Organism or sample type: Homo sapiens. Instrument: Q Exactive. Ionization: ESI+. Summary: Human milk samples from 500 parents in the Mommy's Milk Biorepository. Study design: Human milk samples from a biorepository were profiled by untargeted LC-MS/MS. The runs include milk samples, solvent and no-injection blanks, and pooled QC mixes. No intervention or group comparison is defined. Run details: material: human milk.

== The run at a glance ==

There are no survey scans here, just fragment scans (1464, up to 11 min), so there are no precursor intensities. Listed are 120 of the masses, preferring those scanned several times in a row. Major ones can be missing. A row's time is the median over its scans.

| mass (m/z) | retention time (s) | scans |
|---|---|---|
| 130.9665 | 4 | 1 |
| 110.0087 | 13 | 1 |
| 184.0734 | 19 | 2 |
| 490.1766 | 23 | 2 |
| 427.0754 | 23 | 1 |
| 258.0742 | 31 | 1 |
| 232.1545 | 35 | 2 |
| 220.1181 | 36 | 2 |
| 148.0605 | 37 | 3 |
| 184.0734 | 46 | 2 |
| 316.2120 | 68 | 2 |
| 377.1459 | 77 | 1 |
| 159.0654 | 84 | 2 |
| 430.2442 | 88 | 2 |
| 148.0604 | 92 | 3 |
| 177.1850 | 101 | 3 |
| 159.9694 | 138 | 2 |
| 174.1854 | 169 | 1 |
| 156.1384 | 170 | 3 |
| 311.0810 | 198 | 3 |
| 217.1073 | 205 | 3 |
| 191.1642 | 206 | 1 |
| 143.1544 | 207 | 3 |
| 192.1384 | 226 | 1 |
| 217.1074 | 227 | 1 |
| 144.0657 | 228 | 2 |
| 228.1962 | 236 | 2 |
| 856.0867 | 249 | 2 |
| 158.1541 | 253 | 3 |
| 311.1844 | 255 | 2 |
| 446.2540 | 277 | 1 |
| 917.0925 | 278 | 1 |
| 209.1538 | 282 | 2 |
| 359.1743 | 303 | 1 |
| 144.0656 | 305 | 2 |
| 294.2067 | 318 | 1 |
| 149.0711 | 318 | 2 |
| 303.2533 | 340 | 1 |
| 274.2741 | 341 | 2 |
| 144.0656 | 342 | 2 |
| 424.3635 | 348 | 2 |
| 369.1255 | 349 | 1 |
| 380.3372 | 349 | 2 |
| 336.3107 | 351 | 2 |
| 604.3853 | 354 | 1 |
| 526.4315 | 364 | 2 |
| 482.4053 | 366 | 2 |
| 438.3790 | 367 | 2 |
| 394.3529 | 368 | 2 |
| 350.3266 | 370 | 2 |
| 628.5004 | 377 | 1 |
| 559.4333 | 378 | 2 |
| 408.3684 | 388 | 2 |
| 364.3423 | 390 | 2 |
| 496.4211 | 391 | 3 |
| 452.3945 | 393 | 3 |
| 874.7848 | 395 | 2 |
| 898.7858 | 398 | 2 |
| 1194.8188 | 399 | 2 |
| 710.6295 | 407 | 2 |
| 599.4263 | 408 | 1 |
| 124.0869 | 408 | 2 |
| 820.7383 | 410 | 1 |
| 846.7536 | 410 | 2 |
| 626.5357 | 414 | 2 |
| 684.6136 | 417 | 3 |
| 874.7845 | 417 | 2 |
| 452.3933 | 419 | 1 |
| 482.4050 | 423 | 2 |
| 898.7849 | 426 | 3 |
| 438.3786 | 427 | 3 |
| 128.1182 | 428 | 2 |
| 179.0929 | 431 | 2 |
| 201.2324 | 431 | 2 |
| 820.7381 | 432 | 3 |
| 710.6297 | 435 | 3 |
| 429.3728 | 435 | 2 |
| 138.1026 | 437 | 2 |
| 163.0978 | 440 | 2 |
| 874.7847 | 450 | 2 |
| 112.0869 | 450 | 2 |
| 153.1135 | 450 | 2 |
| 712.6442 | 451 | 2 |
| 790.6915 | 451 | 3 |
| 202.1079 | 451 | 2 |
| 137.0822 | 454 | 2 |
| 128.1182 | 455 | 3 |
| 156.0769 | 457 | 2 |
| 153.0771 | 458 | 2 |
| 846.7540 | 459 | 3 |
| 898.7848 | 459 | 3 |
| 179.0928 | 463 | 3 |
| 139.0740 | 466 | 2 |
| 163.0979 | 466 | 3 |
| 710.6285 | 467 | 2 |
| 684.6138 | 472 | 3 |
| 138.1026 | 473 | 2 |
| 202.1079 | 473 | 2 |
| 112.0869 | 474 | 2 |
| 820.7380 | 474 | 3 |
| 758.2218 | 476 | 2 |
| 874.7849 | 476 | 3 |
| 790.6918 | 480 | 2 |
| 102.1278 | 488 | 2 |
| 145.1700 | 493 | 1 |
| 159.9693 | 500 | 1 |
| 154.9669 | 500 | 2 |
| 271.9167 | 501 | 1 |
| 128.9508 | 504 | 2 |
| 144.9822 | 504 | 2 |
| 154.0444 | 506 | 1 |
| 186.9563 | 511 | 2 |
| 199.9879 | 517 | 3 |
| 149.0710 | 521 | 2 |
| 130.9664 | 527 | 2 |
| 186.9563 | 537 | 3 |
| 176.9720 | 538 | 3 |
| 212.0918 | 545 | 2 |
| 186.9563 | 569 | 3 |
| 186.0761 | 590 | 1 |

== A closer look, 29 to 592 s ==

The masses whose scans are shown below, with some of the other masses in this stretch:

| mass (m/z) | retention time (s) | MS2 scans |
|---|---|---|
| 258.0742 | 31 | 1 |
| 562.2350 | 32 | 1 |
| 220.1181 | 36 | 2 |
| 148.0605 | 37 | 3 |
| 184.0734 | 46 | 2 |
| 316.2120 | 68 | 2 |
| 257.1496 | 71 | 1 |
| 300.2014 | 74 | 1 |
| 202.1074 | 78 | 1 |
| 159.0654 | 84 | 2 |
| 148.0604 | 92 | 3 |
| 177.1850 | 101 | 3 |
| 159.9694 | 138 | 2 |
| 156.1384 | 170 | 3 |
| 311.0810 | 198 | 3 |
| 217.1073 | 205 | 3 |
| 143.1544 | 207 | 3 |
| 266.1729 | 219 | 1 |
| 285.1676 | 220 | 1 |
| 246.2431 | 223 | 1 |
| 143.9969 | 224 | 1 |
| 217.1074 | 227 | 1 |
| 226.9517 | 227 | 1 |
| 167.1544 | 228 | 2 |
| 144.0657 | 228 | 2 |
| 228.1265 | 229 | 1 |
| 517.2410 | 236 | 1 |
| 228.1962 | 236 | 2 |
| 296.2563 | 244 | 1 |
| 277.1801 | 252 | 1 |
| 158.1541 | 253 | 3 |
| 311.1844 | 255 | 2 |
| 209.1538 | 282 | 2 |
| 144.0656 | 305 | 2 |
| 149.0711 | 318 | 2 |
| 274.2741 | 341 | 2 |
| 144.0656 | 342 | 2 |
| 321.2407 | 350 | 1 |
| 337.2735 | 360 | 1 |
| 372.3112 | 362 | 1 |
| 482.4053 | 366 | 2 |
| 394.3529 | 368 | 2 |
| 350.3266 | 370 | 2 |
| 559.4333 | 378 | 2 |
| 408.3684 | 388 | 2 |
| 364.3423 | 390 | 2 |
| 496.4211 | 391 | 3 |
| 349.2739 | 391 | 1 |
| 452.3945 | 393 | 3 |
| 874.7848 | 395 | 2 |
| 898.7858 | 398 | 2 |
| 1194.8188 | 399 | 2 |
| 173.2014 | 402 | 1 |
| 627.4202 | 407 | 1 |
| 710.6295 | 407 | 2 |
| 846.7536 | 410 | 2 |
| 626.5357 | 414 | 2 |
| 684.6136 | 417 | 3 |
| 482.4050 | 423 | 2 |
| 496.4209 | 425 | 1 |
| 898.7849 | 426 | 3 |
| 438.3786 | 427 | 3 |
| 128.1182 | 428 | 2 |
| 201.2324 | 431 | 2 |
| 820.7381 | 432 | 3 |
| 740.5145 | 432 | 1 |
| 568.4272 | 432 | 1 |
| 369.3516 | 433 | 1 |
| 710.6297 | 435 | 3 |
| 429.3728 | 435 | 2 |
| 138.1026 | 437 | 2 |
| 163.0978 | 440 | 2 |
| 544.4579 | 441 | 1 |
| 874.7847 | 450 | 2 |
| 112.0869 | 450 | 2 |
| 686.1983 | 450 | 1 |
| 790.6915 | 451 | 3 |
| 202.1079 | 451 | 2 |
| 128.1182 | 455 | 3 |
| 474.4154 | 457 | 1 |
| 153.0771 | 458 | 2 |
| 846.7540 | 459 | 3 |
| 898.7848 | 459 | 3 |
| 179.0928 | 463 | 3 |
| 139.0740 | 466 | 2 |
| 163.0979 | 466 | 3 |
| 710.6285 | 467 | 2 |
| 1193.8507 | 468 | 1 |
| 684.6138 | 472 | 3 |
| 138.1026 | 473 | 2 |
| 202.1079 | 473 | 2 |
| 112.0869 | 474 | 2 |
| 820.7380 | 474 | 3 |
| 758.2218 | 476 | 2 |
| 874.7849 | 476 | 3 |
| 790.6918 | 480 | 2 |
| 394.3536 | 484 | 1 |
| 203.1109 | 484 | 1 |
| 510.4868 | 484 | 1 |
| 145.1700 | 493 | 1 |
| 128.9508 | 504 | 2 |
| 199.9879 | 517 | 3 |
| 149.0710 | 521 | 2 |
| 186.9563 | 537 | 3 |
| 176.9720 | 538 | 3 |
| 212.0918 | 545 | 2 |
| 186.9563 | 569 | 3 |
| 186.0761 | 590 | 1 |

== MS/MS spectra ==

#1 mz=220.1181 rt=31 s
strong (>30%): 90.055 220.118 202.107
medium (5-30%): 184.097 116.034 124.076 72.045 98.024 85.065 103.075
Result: Assigned ions: 202.107 C9H16NO4+, 184.097 C9H14NO3+, 116.034 C4H6NO3+, 90.055 C3H8NO2+. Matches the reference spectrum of pantothenic acid. Formula C9H17NO5, ion [M+H]+, structure CC(C)(CO)C(O)C(=O)NCCC(=O)O. Class: Organooxygen compounds.

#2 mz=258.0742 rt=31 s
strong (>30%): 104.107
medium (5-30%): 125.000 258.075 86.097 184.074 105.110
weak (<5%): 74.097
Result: Appears at about the same time as scan 1, and the two masses fit one molecule, C9H17NO5, as [M+H]+ there and [M+K]+ here. [M+K]+ of C9H17NO5, probably pantothenic acid, CC(C)(CO)C(O)C(=O)NCCC(=O)O. This ion alone may not settle the call. (p = 0.78)

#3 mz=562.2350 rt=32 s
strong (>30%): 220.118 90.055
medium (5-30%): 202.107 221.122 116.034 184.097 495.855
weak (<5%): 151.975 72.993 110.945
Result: Assigned product ions: 220.118 C9H18NO5+, 202.107 C9H16NO4+, 116.034 C4H6NO3+, 90.055 C3H8NO2+. Likely formula C21H39NO16 ([M+H]+, ion C21H40NO16+). (p = 0.72)

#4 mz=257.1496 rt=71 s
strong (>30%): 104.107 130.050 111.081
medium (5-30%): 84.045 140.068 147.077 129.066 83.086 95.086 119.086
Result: Likely formula C12H20N2O4 ([M+H]+, ion C12H21N2O4+). (p = 0.90). Likely class: Carboxylic acids and derivatives. A better scan would help confirm this.
Candidates for C12H20N2O4 [M+H]+, with the chance of each: 23% N(2)-[(2E)-3-methylhex-2-enoyl]-glutamine, CCCC(C)=CC(=O)NC(CCC(N)=O)C(=O)O; 12% 5-amino-2-(hept-2-enoylamino)-5-oxopentanoic acid, CCCCC=CC(=O)NC(CCC(N)=O)C(=O)O (in silico); 65% other

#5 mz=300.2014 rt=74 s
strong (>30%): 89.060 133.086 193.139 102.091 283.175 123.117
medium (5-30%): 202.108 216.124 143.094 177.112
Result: Losses from the precursor: NH3 to 283.175. Assigned ions: 283.175 C12H27O7+, 216.124 C10H18NO4+, 202.108 C9H16NO4+, 133.086 C6H13O3+, 123.117 C9H15+, 89.060 C4H9O2+. Best ion formula, uncertain: C12H30NO7+. (p = 0.88)

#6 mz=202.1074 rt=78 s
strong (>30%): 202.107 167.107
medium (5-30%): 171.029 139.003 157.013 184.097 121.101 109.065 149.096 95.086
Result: Losses from the precursor: H2O to 184.097. Best ion formula, uncertain: C9H16NO4+. A better scan would help confirm this. (p = 0.84)

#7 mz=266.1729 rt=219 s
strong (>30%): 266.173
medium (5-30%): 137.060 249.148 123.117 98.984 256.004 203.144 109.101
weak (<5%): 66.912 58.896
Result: Best ion formula, uncertain: C13H25NNaO3+. This ion alone may not settle the call. (p = 0.79)

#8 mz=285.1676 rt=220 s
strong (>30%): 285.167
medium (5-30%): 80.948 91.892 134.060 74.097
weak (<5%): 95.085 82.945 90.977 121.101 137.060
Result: Low-mass fragments fit 121.101 C9H13+, 95.085 C7H11+, 74.097 C4H12N+.

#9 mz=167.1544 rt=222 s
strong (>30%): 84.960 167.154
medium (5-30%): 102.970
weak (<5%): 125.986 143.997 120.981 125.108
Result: Best ion formula, uncertain: C10H19N2+. This ion alone may not settle the call. Much of the strong signal is not assigned to this ion.

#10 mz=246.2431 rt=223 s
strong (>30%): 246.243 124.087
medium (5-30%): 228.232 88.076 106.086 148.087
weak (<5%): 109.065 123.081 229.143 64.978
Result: Losses from the precursor: H2O to 228.232. Ion formula C14H32NO2+; adduct and structure open. A better scan would help confirm this.

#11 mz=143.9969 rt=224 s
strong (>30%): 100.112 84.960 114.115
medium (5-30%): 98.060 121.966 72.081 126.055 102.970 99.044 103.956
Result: Likely inorganic or metal-containing ion. A better scan would help confirm this. (p = 0.78)

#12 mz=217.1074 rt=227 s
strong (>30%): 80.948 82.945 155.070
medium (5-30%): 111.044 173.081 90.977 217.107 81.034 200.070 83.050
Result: Best ion formula, uncertain: C10H17O5+. The call may need more than this one scan. Much of the strong signal is not assigned to this ion.

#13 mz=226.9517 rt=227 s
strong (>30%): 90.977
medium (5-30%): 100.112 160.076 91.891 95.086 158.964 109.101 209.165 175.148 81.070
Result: Likely salt cluster ion. (p = 0.97)

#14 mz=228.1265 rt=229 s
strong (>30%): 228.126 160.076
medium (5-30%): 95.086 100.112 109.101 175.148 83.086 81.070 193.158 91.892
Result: Low-mass fragments fit 109.101 C8H13+, 100.112 C6H14N+, 95.086 C7H11+, 83.086 C6H11+, 81.070 C6H9+.

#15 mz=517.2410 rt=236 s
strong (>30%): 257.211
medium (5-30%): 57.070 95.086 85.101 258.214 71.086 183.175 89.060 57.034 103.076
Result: Fragment formulas: 257.211 C15H29O3+, 95.086 C7H11+, 85.101 C6H13+, 57.070 C4H9+. A weak lead: LPI 12:0, C21H41O12P, [M+H]+. (p = 0.61)

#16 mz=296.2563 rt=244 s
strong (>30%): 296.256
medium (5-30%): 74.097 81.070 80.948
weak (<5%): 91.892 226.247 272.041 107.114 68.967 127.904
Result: Best ion formula, uncertain: C16H35NNaO2+. This ion alone may not settle the call.

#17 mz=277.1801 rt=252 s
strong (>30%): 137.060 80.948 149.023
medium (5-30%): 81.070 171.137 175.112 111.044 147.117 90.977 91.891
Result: Fragments: 149.023 C8H5O3+, 137.060 C8H9O2+. [M+H]+ of C17H24O3; a weak lead is shogaol, CCCCCC=CC(=O)CCc1ccc(O)c(OC)c1 or something close to it. (p = 0.59).
Candidates for C17H24O3 [M+H]+, with the chance of each: 31% shogaol, CCCCCC=CC(=O)CCc1ccc(O)c(OC)c1; 5% 2-(4-hydroxyphenyl)ethenyl nonanoate, CCCCCCCCC(=O)OC=Cc1ccc(O)cc1; 64% other

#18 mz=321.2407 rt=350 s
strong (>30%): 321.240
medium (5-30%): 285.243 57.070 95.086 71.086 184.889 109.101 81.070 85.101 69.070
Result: Best ion formula, uncertain: C18H34NaO3+. This ion alone may not settle the call. (p = 0.56)

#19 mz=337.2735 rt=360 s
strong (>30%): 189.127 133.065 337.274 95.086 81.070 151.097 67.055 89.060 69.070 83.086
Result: Assigned ions: 133.065 C9H9O+, 95.086 C7H11+. Ion formula C21H37O3+; adduct and structure open. (p = 0.96)

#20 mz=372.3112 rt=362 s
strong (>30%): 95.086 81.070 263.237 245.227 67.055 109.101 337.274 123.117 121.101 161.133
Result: Fragments: 95.086 C7H11+, 81.070 C6H9+. [M+NH4]+ of C21H38O4. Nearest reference: MG 18:2; the fit is partial. Belongs to monoacylglycerol.

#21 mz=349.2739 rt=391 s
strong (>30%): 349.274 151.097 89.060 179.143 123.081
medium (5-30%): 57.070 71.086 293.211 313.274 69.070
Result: Losses from the precursor: C4H8 to 293.211. Fragment formulas: 293.211 C18H29O3+, 179.143 C12H19O+, 123.081 C8H11O+, 71.086 C5H11+, 69.070 C5H9+, 57.070 C4H9+. Likely formula C22H36O3 ([M+H]+, ion C22H37O3+). (p = 0.80).
Candidates for C22H36O3 [M+H]+, with the chance of each: 22% 12,15-Epoxy-13,14-dimethyleicosa-10,12,14-trienoic acid, CCCCCc1oc(C=CCCCCCCCCC(=O)O)c(C)c1C; 78% other

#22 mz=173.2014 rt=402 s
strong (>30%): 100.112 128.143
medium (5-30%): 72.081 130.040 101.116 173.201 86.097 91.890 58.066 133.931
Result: Losses from the precursor: C2H7N to 128.143. Likely formula C10H24N2 ([M+H]+, ion C10H25N2+). (p = 0.90) Likely class: Organonitrogen compounds. A better scan would help confirm this.

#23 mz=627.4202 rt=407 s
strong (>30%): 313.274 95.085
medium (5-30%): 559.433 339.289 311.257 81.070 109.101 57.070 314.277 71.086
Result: Low-mass fragments fit 109.101 C8H13+, 95.085 C7H11+, 81.070 C6H9+, 71.086 C5H11+, 57.070 C4H9+.

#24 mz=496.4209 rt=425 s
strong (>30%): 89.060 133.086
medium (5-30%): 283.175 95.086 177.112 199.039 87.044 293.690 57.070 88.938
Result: Likely formula C26H54O7 ([M+NH4]+, ion C26H58NO7+). (p = 0.87)

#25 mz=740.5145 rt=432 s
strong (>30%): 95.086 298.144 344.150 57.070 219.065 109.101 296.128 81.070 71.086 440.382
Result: Low-mass fragments fit 109.101 C8H13+, 95.086 C7H11+, 81.070 C6H9+, 71.086 C5H11+.

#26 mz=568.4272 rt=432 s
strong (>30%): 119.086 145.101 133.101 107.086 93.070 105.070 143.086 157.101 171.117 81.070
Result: Low-mass fragments fit 145.101 C11H13+, 133.101 C10H13+, 119.086 C9H11+, 107.086 C8H11+, 93.070 C7H9+.

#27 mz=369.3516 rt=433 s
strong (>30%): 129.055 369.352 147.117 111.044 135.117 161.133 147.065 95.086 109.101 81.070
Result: Peaks explained: 161.133 C12H17+, 147.117 C11H15+, 135.117 C10H15+, 109.101 C8H13+, 95.086 C7H11+, 81.070 C6H9+. Ion formula C27H45+; adduct and structure open. (p = 1.00) Likely class: Steroids and steroid derivatives.

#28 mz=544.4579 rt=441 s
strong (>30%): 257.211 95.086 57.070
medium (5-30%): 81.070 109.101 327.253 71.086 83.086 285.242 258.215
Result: Fragment formulas: 257.211 C15H29O3+, 95.086 C7H11+, 57.070 C4H9+. Best ion formula, uncertain: C31H62NO6+.

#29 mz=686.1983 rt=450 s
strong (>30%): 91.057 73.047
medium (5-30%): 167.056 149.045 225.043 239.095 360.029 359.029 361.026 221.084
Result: Likely siloxane background ion. (p = 0.95)

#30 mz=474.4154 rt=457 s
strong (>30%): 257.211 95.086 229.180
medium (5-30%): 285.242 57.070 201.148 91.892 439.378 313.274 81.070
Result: Peaks explained: 257.211 C15H29O3+, 95.086 C7H11+. [M+NH4]+ of DG 12:0_12:0, C27H52O5 (rule-based lipid annotation).

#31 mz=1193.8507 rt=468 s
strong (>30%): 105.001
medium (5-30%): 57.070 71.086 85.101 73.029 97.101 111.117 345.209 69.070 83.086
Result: Low-mass fragments fit 97.101 C7H13+, 85.101 C6H13+, 73.029 C3H5O2+, 71.086 C5H11+, 57.070 C4H9+.

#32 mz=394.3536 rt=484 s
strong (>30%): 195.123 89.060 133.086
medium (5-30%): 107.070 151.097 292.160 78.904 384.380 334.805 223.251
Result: Low-mass fragments fit 151.097 C6H15O4+, 133.086 C6H13O3+, 107.070 C4H11O3+, 89.060 C4H9O2+. Possible markers: 133.086 (polyethylene glycol unit), 89.060 (polyethylene glycol unit).

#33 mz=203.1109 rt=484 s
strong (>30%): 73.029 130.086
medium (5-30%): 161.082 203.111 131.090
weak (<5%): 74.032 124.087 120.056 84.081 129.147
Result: Ion formula C9H16NO4+; adduct and structure open. The selected precursor is its M+1 isotope peak. (p = 0.98)

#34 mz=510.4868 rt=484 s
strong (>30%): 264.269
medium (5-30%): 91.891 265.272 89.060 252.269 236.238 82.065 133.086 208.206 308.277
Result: A weak lead: Cer 32:1;O2, C32H63NO3, [M+H]+. A better scan would help confirm this. (p = 0.61)

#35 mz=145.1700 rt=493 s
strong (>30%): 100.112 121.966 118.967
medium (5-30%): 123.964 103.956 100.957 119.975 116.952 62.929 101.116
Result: Losses from the precursor: C2H7N to 100.112. Likely formula C8H20N2 ([M+H]+, ion C8H21N2+). Much of the strong signal is not assigned to this ion.

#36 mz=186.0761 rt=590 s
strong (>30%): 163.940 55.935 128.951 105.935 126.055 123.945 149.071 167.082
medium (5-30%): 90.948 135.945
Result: Losses from the precursor: C2H4O2 to 126.055. Best ion formula, uncertain: C8H12NO4+. This ion alone may not settle the call. Much of the strong signal is not assigned to this ion.

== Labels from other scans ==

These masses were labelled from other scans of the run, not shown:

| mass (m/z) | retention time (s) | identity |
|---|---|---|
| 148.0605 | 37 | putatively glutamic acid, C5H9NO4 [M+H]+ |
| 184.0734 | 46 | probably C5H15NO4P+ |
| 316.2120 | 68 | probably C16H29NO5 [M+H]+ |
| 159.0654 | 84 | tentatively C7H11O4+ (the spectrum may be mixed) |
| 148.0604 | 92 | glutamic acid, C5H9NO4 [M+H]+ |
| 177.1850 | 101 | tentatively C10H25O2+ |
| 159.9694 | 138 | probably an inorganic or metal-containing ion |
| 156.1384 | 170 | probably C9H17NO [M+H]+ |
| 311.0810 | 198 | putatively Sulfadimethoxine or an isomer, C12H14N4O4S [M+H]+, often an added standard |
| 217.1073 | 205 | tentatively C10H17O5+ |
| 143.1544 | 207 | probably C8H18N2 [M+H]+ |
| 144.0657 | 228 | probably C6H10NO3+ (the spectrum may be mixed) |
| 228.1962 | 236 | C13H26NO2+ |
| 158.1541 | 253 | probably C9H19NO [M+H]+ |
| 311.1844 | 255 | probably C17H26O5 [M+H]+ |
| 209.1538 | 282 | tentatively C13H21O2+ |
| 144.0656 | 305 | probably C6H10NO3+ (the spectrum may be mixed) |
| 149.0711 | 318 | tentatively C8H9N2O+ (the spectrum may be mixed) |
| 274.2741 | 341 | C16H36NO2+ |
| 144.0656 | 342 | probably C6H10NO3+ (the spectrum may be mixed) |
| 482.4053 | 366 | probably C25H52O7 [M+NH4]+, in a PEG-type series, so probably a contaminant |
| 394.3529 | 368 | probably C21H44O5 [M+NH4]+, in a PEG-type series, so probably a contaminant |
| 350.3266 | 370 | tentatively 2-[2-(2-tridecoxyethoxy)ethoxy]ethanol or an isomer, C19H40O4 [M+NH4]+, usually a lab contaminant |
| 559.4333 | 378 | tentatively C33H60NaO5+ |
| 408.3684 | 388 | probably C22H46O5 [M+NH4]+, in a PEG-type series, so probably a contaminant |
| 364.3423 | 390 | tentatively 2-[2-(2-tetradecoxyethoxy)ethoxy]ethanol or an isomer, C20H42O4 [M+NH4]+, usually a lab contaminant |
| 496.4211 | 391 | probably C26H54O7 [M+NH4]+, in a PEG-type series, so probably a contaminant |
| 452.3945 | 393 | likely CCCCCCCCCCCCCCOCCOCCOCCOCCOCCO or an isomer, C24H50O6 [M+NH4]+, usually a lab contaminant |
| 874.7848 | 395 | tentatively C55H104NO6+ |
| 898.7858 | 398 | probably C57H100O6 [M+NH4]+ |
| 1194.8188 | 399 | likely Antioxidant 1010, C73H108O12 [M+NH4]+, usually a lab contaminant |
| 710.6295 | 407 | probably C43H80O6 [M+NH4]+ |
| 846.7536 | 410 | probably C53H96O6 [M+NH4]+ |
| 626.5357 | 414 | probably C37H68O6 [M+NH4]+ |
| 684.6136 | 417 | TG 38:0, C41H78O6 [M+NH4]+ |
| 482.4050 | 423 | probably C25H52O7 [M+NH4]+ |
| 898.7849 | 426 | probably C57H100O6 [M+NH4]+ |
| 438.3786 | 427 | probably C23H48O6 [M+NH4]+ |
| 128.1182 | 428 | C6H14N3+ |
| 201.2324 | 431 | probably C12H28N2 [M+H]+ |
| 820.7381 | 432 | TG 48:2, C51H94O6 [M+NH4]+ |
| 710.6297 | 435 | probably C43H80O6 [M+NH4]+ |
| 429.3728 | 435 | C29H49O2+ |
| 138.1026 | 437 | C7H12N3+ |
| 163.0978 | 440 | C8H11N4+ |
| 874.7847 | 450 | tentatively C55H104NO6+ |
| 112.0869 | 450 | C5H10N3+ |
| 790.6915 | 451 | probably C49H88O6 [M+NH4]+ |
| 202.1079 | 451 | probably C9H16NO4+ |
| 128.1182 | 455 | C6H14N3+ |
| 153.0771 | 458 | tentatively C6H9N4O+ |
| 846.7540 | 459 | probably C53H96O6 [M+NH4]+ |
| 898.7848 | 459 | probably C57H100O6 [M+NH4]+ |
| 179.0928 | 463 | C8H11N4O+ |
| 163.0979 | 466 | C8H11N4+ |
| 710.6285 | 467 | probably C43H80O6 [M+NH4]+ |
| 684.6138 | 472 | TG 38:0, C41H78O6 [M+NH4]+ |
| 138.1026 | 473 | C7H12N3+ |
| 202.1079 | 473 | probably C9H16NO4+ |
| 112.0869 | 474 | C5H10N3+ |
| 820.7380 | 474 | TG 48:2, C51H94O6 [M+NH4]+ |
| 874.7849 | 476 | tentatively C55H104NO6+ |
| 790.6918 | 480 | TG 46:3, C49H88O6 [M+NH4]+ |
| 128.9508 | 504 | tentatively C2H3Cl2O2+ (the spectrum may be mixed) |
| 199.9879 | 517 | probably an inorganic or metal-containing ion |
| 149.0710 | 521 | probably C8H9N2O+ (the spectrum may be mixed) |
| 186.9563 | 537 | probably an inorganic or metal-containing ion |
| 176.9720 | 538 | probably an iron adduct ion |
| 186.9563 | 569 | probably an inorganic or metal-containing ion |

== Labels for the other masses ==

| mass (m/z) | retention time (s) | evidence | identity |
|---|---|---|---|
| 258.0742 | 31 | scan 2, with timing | probably [M+K]+ of the molecule that gives 220.1181 (putatively pantothenic acid) |
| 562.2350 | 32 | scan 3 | probably C21H39NO16 [M+H]+ |
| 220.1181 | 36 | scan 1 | putatively pantothenic acid, C9H17NO5 [M+H]+ |
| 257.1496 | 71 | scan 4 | probably C12H20N2O4 [M+H]+ |
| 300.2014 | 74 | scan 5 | tentatively C12H30NO7+ |
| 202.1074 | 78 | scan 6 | tentatively C9H16NO4+ |
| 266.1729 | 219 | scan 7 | tentatively C13H25NNaO3+ |
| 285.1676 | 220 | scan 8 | unknown |
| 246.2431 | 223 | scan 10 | probably C14H32NO2+ |
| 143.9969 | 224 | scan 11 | probably an inorganic or metal-containing ion |
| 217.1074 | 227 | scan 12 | tentatively C10H17O5+ (the spectrum may be mixed) |
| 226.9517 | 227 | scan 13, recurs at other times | probably a salt cluster ion (perhaps background, or a peak's tail) |
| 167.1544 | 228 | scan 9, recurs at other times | tentatively C10H19N2+ (the spectrum may be mixed) (perhaps background, or a peak's tail) |
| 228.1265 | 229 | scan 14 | unknown |
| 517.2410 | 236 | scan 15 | tentatively LPI 12:0, C21H41O12P [M+H]+, often an added standard |
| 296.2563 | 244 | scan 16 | tentatively C16H35NNaO2+ |
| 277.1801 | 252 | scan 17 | tentatively shogaol or an isomer, C17H24O3 [M+H]+ |
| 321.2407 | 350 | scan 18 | tentatively C18H34NaO3+ |
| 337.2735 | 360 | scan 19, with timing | probably [M+H-H2O]+ of the molecule that gives 372.3112 (tentatively MG 18:2 or an isomer) |
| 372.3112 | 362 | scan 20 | tentatively MG 18:2 or an isomer, C21H38O4 [M+NH4]+ |
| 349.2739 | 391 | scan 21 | probably C22H36O3 [M+H]+ |
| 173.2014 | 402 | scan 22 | probably C10H24N2 [M+H]+ |
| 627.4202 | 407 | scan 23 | unknown |
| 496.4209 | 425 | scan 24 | probably C26H54O7 [M+NH4]+ |
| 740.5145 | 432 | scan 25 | unknown |
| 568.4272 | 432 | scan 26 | unknown |
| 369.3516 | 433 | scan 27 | C27H45+ |
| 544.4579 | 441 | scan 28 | tentatively C31H62NO6+ |
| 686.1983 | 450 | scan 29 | probably a siloxane background ion |
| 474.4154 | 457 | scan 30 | DG 12:0_12:0, C27H52O5 [M+NH4]+ |
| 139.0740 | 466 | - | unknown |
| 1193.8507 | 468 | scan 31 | unknown |
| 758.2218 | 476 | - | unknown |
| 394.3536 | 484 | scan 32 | unknown |
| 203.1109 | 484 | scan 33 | perhaps an isotope peak of C9H16NO4+ |
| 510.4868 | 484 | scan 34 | tentatively Cer 32:1;O2, C32H63NO3 [M+H]+ |
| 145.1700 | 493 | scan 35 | probably C8H20N2 [M+H]+ (the spectrum may be mixed) |
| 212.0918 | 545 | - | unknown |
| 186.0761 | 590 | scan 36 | tentatively C8H12NO4+ (the spectrum may be mixed) |

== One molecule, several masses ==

- At 36 s, 2 masses probably come from one molecule, putatively pantothenic acid (C9H17NO5): 220.1181 [M+H]+ and 258.0742 [M+K]+.
- At 362 s, 2 masses probably come from one molecule, tentatively MG 18:2 or an isomer (C21H38O4): 372.3112 [M+NH4]+ and 337.2735 [M+H-H2O]+.